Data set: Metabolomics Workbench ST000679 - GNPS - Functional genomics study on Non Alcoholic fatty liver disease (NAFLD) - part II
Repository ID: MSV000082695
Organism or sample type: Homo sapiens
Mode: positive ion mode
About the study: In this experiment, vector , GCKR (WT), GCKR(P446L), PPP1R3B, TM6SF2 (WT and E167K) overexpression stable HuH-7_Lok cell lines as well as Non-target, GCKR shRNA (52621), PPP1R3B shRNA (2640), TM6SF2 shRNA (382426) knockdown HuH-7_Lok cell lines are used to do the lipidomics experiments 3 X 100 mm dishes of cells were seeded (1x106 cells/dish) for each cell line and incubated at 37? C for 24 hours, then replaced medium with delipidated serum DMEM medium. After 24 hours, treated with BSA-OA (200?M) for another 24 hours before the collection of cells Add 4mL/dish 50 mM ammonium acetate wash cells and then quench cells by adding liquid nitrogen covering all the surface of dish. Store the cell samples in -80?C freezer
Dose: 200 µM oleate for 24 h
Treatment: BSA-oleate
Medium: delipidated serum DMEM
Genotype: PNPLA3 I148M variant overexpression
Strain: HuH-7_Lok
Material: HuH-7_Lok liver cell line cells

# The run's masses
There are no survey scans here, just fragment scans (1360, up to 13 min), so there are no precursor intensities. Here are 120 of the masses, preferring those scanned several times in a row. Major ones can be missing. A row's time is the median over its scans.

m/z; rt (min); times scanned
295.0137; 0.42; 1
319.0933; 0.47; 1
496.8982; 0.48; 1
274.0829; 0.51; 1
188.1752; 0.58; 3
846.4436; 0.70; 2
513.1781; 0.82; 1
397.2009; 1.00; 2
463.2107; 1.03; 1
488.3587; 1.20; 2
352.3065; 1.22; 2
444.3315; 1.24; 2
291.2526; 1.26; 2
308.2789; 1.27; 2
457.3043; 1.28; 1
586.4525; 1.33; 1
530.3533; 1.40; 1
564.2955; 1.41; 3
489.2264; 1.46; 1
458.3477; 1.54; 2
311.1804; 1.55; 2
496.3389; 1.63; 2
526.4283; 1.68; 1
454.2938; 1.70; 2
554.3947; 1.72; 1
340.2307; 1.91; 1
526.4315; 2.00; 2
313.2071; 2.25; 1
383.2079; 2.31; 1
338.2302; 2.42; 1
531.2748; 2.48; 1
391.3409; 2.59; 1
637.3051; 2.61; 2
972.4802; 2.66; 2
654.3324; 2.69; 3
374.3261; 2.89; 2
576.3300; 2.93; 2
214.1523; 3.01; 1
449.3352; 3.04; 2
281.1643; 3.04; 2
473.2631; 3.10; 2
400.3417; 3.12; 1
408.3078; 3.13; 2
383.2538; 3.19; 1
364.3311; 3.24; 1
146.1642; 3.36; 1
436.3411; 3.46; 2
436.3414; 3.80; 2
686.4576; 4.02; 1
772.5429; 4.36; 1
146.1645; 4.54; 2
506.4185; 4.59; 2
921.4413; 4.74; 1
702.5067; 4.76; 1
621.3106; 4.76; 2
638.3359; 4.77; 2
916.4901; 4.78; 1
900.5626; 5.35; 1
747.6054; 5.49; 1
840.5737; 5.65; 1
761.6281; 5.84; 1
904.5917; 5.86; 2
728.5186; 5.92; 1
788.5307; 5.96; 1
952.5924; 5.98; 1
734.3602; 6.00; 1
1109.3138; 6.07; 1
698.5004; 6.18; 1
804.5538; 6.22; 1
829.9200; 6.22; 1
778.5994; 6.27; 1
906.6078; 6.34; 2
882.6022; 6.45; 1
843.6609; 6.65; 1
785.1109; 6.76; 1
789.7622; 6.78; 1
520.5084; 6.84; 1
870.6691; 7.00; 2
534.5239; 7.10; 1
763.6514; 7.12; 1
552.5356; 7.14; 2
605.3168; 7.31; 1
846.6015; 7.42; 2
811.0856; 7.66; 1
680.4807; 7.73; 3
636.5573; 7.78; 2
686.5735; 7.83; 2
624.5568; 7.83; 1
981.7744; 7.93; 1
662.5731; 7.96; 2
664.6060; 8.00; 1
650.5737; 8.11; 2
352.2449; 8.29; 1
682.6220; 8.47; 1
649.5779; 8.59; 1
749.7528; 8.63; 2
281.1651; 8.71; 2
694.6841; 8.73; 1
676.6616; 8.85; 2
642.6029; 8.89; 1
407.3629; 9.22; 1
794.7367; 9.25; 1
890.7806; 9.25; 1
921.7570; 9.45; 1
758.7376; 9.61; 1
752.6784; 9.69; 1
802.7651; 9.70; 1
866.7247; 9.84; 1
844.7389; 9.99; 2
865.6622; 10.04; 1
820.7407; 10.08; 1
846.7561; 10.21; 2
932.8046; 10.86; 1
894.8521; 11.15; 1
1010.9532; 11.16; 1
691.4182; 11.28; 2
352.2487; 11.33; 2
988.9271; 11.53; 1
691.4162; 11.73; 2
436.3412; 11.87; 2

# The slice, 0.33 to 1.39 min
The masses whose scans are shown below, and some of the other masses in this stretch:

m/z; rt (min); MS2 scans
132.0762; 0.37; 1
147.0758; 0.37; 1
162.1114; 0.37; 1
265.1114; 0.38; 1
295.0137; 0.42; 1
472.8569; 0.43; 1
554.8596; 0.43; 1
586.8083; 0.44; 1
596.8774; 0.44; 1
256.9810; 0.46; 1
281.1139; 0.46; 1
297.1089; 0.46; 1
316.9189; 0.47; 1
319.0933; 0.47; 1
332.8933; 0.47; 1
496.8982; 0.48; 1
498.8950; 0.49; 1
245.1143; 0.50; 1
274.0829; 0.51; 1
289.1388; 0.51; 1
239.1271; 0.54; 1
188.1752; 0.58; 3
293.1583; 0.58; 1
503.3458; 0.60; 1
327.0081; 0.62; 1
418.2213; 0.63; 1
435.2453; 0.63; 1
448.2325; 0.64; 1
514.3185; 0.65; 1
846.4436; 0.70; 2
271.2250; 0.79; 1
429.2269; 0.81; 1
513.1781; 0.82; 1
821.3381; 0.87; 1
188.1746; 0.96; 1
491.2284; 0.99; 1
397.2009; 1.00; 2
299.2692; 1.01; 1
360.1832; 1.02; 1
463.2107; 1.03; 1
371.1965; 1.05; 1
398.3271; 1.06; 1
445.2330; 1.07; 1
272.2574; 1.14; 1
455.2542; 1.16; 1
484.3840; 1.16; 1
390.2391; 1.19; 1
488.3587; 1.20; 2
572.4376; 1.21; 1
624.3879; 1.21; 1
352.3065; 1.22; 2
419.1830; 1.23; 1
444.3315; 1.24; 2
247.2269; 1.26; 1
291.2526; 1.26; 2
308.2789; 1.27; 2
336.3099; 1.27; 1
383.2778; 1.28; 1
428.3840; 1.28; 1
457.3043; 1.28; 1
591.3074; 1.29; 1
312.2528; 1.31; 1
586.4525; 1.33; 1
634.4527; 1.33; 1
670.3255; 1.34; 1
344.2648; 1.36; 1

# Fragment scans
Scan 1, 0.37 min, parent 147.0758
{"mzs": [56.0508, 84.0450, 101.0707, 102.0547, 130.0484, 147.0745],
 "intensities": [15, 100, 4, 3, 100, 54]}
Losses from the precursor: NH3 to 130.0484. By mass alone: 84.0450 C4H6NO+. Commonly read as 84.0450 (glutamate or glutamine fragment), though other structures fit.

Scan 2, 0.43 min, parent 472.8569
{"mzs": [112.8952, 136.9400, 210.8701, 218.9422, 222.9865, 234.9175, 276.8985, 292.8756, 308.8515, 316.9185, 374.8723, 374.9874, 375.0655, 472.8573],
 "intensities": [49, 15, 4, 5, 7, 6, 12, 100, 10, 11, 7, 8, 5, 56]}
Likely inorganic or metal-containing ion.

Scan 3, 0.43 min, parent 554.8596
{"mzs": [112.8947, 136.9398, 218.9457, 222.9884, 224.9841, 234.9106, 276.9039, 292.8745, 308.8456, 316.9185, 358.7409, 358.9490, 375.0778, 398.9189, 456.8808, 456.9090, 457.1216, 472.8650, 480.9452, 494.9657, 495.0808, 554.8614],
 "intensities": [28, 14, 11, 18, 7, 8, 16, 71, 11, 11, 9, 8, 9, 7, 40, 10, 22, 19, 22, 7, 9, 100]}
Likely inorganic or metal-containing ion.

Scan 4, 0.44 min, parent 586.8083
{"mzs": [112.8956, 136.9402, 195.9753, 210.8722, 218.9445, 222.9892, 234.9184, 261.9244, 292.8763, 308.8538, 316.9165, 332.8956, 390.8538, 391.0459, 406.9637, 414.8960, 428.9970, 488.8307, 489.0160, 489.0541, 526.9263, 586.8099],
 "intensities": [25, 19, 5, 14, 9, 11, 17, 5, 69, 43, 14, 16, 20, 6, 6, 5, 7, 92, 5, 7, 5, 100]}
Likely inorganic or metal-containing ion.

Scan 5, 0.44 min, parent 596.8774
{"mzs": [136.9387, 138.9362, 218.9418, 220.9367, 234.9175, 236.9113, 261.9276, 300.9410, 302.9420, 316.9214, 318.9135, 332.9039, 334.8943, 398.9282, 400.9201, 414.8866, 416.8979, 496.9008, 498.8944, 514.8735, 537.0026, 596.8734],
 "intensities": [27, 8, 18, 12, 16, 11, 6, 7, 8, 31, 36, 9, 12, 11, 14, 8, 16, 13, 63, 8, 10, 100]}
Likely inorganic or metal-containing ion.

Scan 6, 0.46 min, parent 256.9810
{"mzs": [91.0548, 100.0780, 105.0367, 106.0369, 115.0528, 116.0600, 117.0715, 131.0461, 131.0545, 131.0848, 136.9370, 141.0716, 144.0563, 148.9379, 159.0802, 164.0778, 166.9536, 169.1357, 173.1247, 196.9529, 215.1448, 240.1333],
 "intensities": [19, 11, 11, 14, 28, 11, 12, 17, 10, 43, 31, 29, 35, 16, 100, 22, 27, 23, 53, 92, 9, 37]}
Likely inorganic or metal-containing ion. This scan alone may not settle the call.

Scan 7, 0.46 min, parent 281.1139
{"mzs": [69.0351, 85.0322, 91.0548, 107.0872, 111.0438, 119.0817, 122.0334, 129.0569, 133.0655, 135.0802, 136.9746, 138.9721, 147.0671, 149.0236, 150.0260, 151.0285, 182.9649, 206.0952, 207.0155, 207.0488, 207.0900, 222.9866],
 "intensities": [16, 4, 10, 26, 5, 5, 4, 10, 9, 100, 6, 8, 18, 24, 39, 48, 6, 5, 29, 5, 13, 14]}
Tentative composition C13H17N2O5+. The call may need more than this one scan.
Possible structures for C13H16N2O5 [M+H]+ (probability): 0.40 H-phe-asp-oh, NC(Cc1ccccc1)C(=O)NC(CC(=O)O)C(=O)O | 0.60 something else
Annotated peaks: 207.0900: C11H13NO3+• | 207.0155: C9H5NO5+• | 149.0236: C8H5O3+ | 147.0671: C9H9NO+• | 135.0802: C9H11O+ | 133.0655: C9H9O+ | 119.0817: C4H11N2O2+ | 111.0438: C6H7O2+ | 91.0548: C7H7+

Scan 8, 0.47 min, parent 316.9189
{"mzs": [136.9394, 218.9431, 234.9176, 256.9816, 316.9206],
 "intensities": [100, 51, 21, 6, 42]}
Reads as salt cluster ion (C4H9O8PNaK2+).

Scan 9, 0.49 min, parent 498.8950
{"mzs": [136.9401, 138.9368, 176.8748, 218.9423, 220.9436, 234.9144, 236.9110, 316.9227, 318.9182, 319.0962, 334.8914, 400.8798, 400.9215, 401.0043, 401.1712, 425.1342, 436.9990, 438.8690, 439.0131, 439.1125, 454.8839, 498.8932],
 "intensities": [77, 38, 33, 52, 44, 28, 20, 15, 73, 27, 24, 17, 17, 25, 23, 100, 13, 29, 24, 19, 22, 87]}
Likely inorganic or metal-containing ion.

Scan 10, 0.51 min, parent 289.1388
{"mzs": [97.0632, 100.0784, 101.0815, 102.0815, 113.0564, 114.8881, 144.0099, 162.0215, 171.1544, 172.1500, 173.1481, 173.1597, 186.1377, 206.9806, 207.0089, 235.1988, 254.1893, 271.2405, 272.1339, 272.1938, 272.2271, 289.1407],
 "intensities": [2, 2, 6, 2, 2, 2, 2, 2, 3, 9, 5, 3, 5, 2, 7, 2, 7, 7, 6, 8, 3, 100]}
By mass alone: 101.0815 C3H9N4+.

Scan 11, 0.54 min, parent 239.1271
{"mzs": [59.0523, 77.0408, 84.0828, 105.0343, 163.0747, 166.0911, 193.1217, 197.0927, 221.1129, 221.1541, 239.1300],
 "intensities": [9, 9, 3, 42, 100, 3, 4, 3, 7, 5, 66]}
Candidate ion formulas, none certain: C13H19O4+ 0.91. Top candidate: [M+H]+ of C13H18O4. Under C13H19O4+: fragment formulas: 193.1217 C12H17O2+, 163.0747 C10H11O2+, 105.0343 C7H5O+.

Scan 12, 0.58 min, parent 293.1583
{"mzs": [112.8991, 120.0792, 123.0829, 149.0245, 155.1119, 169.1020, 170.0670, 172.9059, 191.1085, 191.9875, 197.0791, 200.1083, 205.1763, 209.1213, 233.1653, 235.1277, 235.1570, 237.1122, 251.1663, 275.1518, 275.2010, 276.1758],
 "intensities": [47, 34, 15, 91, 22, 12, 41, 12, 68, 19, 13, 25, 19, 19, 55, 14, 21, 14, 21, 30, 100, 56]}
Unknown.

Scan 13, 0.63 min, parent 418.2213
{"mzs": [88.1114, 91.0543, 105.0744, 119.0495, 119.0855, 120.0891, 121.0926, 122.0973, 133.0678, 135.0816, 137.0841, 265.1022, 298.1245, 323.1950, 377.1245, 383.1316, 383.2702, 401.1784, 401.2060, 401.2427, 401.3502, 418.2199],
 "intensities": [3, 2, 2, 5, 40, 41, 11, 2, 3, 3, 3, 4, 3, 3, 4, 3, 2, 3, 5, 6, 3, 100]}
By mass alone: 119.0855 C9H11+, 88.1114 C5H14N+.

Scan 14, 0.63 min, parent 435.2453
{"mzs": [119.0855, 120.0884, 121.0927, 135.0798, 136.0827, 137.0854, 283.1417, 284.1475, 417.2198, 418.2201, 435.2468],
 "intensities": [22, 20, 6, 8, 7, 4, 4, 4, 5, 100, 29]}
Losses from the precursor: NH3 to 418.2201. By mass alone: 119.0855 C9H11+.

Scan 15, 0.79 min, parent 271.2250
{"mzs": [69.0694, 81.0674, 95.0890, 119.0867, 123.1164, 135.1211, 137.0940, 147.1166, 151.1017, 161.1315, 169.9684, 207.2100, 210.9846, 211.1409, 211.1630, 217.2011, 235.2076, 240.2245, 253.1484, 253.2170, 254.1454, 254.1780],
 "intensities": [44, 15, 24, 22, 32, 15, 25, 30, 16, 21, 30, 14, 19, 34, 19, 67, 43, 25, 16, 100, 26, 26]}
By mass alone: 123.1164 C9H15+, 69.0694 C5H9+.

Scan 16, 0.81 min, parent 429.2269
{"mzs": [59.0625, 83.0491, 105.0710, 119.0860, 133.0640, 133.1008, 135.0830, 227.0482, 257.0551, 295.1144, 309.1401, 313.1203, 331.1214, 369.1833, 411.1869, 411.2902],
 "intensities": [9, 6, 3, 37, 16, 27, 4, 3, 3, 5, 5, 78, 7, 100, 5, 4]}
By mass alone: 133.1008 C10H13+, 119.0860 C9H11+.

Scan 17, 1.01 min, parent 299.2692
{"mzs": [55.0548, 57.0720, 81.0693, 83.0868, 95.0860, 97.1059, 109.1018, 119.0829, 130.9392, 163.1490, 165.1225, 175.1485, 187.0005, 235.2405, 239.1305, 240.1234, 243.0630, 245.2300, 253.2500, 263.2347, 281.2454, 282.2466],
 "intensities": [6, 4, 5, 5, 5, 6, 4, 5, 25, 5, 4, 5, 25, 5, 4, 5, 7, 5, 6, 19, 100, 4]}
By mass alone: 81.0693 C6H9+, 55.0548 C4H7+.

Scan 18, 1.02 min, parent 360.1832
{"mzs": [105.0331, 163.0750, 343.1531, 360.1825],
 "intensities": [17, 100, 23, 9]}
[M+NH4]+ of C20H22O5; a weak lead is Di(propylene glycol) dibenzoate, CC(COCC(C)OC(=O)c1ccccc1)OC(=O)c1ccccc1 or something close to it.
Possible structures for C20H22O5 [M+NH4]+ (probability): 0.40 Di(propylene glycol) dibenzoate, CC(COCC(C)OC(=O)c1ccccc1)OC(=O)c1ccccc1 | 0.08 3-(3-benzoyloxypropoxy)propyl benzoate, O=C(OCCCOCCCOC(=O)c1ccccc1)c1ccccc1 | 0.04 2-(2-benzoyloxypropoxy)propyl benzoate, CC(COC(=O)c1ccccc1)OCC(C)OC(=O)c1ccccc1 | 0.03 2-(1-benzoyloxypropan-2-yloxy)propyl benzoate, CC(COC(=O)c1ccccc1)OC(C)COC(=O)c1ccccc1 | 0.45 something else
Annotated peaks: 360.1825: C20H26NO5+ precursor | 343.1531: C20H23O5+ loss of NH3 | 163.0750: C10H11O2+ | 105.0331: C7H5O+

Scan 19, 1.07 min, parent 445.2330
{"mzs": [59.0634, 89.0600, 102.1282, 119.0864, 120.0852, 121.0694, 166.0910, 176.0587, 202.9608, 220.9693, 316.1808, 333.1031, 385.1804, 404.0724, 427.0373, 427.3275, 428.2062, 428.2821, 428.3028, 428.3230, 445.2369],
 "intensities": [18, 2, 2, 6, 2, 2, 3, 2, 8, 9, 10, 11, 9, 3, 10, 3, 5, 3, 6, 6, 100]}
Losses from the precursor: NH3 to 428.2062. By mass alone: 119.0864 C9H11+, 102.1282 C6H16N+, 89.0600 C4H9O2+.

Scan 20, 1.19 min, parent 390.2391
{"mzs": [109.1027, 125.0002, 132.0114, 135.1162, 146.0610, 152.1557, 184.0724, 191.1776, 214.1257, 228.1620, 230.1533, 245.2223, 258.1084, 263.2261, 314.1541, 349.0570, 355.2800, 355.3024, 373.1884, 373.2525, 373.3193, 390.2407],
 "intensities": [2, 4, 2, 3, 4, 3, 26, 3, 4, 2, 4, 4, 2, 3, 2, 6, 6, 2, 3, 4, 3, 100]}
By mass alone: 135.1162 C10H15+.

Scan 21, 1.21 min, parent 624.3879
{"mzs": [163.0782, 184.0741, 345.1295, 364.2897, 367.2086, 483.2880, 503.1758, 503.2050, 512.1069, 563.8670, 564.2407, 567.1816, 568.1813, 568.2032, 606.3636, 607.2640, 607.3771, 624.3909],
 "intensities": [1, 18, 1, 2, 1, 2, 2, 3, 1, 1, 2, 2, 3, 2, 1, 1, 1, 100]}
Likely formula C30H58NO10P ([M+H]+, ion C30H59NO10P+).
Annotated peaks: 624.3909: C30H59NO10P+ precursor | 345.1295: C12H26O9P+ | 184.0741: C5H15NO4P+

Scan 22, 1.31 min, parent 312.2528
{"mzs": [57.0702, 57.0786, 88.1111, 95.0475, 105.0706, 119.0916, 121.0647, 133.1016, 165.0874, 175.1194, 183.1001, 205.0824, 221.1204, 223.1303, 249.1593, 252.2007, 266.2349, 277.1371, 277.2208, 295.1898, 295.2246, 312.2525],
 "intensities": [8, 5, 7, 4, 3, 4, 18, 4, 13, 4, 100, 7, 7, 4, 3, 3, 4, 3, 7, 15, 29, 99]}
Tentative composition C18H34NO3+.

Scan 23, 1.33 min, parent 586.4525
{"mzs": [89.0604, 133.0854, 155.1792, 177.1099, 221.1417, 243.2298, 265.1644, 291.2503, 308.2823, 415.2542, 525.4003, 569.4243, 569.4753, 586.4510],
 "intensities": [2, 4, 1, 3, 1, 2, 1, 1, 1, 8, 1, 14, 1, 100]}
[M+NH4]+ of C29H60O10; a weak lead is CCCCCCCCCCCOCCOCCOCCOCCOCCOCCOCCOCCOCCO or something close to it. Likely class: Organooxygen compounds.
Possible structures for C29H60O10 [M+NH4]+ (probability): 0.24 CCCCCCCCCCCOCCOCCOCCOCCOCCOCCOCCOCCOCCO | 0.05 CCCCCCCCCC(C)OCCOCCOCCOCCOCCOCCOCCOCCOCCO (in silico) | 0.71 something else
Annotated peaks: 586.4510: C29H64NO10+ precursor | 569.4243: C29H61O10+ loss of NH3 | 525.4003: C27H57O9+ loss of C2H7NO | 415.2542: C18H39O10+ | 265.1644: C12H25O6+ | 155.1792: C11H23+ | 133.0854: C6H13O3+ | 89.0604: C4H9O2+

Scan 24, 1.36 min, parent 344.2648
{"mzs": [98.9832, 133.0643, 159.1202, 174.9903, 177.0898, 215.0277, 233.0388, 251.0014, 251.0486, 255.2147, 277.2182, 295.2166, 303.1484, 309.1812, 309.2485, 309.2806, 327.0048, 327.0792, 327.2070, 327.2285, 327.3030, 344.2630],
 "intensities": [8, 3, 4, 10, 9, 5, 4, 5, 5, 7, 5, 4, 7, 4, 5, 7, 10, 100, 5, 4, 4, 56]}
Tentative composition C19H38NO2S+. Some main peaks are unassigned, so the spectrum may be mixed.

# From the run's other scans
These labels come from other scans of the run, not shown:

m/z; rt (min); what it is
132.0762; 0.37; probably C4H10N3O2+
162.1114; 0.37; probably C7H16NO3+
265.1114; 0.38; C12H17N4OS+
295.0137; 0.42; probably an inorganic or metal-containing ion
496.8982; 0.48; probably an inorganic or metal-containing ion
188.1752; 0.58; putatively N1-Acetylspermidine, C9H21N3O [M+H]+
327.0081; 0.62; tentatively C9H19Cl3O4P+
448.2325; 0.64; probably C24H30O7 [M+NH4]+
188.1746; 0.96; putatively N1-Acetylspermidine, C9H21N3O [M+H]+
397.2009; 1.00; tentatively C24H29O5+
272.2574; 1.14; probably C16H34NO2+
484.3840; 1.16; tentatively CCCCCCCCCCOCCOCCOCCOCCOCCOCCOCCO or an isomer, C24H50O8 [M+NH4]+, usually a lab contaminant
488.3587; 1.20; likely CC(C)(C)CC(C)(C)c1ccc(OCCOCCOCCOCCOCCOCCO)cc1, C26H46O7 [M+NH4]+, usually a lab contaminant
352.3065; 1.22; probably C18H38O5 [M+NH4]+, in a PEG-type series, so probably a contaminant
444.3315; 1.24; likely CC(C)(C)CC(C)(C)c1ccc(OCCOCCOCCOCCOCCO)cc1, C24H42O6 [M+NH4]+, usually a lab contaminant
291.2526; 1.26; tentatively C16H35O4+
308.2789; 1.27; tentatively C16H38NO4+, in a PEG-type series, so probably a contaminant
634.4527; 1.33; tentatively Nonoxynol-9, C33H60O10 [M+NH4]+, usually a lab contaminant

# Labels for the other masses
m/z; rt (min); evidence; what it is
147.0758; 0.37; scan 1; unknown
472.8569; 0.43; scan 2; probably an inorganic or metal-containing ion
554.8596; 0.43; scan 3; probably an inorganic or metal-containing ion
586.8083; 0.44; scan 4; probably an inorganic or metal-containing ion
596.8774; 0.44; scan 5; probably an inorganic or metal-containing ion
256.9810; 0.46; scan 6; probably an inorganic or metal-containing ion
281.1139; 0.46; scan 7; tentatively C13H17N2O5+
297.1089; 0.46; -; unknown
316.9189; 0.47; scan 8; probably a salt cluster ion
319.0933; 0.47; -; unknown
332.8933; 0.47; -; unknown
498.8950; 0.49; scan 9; probably an inorganic or metal-containing ion
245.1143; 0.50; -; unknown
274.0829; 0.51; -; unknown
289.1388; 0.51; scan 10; unknown
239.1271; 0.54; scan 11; unknown
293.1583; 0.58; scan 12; unknown
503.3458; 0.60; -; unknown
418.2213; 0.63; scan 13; unknown
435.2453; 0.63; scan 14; unknown
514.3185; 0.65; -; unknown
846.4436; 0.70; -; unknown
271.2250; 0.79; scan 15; unknown
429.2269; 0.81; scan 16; unknown
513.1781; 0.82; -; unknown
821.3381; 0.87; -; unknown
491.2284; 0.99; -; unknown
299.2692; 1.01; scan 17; unknown
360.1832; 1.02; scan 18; tentatively Di(propylene glycol) dibenzoate or an isomer, C20H22O5 [M+NH4]+, usually a lab contaminant
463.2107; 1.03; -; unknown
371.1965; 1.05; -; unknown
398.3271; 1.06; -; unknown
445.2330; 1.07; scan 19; unknown
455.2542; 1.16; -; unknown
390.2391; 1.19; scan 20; unknown
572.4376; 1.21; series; likely a PEG-type polymer or detergent, one of a series with steps of C2H4O
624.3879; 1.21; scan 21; probably C30H58NO10P [M+H]+
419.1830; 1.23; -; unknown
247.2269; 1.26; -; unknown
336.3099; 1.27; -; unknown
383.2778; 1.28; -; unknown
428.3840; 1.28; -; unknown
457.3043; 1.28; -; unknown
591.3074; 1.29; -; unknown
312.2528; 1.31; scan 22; tentatively C18H34NO3+, in a PEG-type series, so probably a contaminant
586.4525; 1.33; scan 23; tentatively CCCCCCCCCCCOCCOCCOCCOCCOCCOCCOCCOCCOCCO or an isomer, C29H60O10 [M+NH4]+, usually a lab contaminant
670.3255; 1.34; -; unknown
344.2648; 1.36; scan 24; tentatively C19H38NO2S+ (the spectrum may be mixed)